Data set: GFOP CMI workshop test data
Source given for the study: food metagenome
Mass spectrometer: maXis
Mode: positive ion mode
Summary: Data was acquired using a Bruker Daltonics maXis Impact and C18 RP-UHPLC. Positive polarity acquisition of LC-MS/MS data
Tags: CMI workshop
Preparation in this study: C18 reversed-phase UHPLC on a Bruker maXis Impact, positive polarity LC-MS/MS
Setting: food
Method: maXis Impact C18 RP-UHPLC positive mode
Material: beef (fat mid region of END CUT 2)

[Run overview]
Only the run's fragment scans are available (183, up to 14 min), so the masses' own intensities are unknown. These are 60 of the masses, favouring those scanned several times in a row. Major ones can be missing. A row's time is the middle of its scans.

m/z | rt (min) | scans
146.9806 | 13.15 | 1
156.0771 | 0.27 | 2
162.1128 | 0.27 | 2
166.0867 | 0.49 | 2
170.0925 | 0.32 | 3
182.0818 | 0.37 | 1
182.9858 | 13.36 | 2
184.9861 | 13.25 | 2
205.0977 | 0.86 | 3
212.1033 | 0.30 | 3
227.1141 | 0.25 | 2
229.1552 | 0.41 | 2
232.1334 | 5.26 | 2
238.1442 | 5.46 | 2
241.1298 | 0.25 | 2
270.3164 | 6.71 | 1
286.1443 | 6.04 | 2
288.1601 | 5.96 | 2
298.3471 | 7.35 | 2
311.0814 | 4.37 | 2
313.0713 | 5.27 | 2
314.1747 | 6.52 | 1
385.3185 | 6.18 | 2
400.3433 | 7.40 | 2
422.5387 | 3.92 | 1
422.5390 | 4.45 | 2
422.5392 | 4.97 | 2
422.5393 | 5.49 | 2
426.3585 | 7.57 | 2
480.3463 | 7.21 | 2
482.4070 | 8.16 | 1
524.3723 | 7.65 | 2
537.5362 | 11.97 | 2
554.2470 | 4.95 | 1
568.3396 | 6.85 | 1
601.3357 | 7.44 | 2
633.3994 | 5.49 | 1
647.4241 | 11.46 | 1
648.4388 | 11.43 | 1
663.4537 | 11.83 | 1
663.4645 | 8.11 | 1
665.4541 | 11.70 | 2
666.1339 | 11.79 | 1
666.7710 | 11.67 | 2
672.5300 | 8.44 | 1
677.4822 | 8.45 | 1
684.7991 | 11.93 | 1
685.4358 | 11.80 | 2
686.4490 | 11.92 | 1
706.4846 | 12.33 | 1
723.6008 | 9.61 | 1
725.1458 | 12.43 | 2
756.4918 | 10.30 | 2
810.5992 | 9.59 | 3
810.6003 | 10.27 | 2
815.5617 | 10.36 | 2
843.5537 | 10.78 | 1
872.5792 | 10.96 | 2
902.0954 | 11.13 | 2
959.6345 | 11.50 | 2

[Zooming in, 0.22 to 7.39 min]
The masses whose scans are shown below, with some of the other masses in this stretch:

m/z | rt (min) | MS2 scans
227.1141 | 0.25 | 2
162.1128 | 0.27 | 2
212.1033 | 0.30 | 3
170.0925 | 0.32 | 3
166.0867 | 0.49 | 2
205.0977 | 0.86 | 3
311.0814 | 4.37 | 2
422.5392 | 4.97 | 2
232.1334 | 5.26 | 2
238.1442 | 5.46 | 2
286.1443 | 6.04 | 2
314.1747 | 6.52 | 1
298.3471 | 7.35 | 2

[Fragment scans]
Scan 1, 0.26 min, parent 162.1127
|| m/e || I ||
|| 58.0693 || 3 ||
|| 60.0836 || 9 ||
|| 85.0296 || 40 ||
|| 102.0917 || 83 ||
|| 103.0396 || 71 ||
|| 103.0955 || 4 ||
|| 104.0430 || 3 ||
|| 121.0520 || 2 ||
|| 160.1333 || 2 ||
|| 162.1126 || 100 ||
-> Composition C7H16NO3+; not identified further. Confidence 0.98. Likely class: Organonitrogen compounds. This scan alone may not settle the call.
Peaks:
162.1126 C7H16NO3+ (precursor)
103.0396 C4H7O3+ (C3H9N lost)
102.0917 C5H12NO+ (C2H4O2 lost)
85.0296 C4H5O2+

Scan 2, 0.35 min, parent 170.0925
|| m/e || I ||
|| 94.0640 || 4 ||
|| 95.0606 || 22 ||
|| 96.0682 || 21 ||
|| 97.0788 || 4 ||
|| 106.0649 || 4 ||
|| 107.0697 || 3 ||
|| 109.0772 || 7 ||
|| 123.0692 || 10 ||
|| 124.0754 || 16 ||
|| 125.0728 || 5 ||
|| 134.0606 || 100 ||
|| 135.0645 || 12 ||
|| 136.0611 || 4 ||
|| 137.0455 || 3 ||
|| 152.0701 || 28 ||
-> Likely formula C7H11N3O2 ([M+H]+, ion C7H12N3O2+). Much of the strong signal is not assigned to this ion.

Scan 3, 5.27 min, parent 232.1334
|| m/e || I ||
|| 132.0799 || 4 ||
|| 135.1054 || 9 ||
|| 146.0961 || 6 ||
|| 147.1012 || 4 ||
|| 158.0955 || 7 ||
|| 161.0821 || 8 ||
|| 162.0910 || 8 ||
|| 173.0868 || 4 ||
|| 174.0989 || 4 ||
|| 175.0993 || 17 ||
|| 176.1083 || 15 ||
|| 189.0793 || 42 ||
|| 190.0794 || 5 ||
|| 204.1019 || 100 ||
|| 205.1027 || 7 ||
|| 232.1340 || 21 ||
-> Likely formula C14H17NO2 ([M+H]+, ion C14H18NO2+). Confidence 0.71.
Chance of each structure for C14H17NO2 [M+H]+:
17% 6-ethoxy-2,2,4-trimethylquinolin-8-one, CCOC1=CC(=O)C2=NC(C)(C)C=C(C)C2=C1
83% other
Peaks:
232.1340 C14H18NO2+ (precursor)
204.1019 C12H14NO2+ (C2H4 lost)
189.0793 C11H11NO2+•
176.1083 C11H14NO+ (C3H4O lost)
175.0993 C11H13NO+•
162.0910 C10H12NO+ (C4H6O lost)
146.0961 C10H12N+ (C4H6O2 lost)

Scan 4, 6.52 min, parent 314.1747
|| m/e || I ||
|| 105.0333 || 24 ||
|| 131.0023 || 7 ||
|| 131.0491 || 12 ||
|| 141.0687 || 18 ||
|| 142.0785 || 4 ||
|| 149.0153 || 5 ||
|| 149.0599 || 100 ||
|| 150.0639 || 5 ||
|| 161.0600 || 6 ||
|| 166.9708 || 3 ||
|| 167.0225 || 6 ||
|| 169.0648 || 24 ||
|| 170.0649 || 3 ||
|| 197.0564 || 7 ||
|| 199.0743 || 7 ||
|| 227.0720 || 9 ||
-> Ion formula probably C19H24NO3+. Confidence 0.87. Likely class: Benzodioxoles. This scan alone may not settle the call.
Peaks:
227.0720 C14H11O3+ (C5H13N lost)
169.0648 C12H9O+
161.0600 C10H9O2+
149.0599 C9H9O2+
131.0491 C9H7O+
105.0333 C7H5O+

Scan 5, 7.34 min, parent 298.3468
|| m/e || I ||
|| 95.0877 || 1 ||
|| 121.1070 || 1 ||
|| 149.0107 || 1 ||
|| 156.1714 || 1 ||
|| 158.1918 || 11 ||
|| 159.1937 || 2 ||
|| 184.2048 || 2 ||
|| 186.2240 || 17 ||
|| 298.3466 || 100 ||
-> Ion formula probably C20H44N+. The call may need more than this one scan.

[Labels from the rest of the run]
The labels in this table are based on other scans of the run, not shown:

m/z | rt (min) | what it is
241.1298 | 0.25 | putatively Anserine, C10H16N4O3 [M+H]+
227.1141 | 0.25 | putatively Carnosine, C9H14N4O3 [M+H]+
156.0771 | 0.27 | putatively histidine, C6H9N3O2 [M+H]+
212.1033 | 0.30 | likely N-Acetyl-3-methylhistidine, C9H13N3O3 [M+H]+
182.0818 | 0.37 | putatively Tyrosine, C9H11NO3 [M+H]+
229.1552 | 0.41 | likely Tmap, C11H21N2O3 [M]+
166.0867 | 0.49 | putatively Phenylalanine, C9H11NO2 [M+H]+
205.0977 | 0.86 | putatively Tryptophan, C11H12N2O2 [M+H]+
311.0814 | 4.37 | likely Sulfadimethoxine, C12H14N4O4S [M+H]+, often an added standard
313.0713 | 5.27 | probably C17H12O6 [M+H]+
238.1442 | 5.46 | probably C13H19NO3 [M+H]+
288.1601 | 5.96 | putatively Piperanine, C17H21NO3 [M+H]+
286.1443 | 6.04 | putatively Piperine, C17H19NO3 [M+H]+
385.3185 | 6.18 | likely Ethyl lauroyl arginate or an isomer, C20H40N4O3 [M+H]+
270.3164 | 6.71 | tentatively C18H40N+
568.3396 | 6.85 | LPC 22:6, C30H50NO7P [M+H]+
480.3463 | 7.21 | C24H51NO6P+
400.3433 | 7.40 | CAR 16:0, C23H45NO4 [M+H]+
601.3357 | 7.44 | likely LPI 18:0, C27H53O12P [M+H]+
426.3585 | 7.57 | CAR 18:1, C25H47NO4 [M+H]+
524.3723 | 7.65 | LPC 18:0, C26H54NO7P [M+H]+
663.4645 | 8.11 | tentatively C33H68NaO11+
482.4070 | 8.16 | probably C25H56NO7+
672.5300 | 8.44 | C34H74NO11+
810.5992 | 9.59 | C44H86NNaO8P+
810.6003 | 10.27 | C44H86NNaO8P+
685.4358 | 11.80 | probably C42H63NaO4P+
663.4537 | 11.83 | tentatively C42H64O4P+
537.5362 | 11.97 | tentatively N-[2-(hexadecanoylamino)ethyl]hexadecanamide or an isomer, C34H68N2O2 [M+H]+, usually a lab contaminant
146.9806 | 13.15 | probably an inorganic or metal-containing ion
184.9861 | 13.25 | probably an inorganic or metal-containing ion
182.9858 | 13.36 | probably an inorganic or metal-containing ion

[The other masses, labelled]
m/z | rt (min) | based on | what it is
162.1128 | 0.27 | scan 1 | probably C7H16NO3+
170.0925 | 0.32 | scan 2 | probably C7H11N3O2 [M+H]+ (the spectrum may be mixed)
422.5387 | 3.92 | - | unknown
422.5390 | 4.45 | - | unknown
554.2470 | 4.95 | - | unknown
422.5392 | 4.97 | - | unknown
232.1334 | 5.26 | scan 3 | probably C14H17NO2 [M+H]+
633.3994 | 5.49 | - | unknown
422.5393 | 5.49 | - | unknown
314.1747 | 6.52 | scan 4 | tentatively C19H24NO3+
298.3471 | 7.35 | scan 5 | tentatively C20H44N+
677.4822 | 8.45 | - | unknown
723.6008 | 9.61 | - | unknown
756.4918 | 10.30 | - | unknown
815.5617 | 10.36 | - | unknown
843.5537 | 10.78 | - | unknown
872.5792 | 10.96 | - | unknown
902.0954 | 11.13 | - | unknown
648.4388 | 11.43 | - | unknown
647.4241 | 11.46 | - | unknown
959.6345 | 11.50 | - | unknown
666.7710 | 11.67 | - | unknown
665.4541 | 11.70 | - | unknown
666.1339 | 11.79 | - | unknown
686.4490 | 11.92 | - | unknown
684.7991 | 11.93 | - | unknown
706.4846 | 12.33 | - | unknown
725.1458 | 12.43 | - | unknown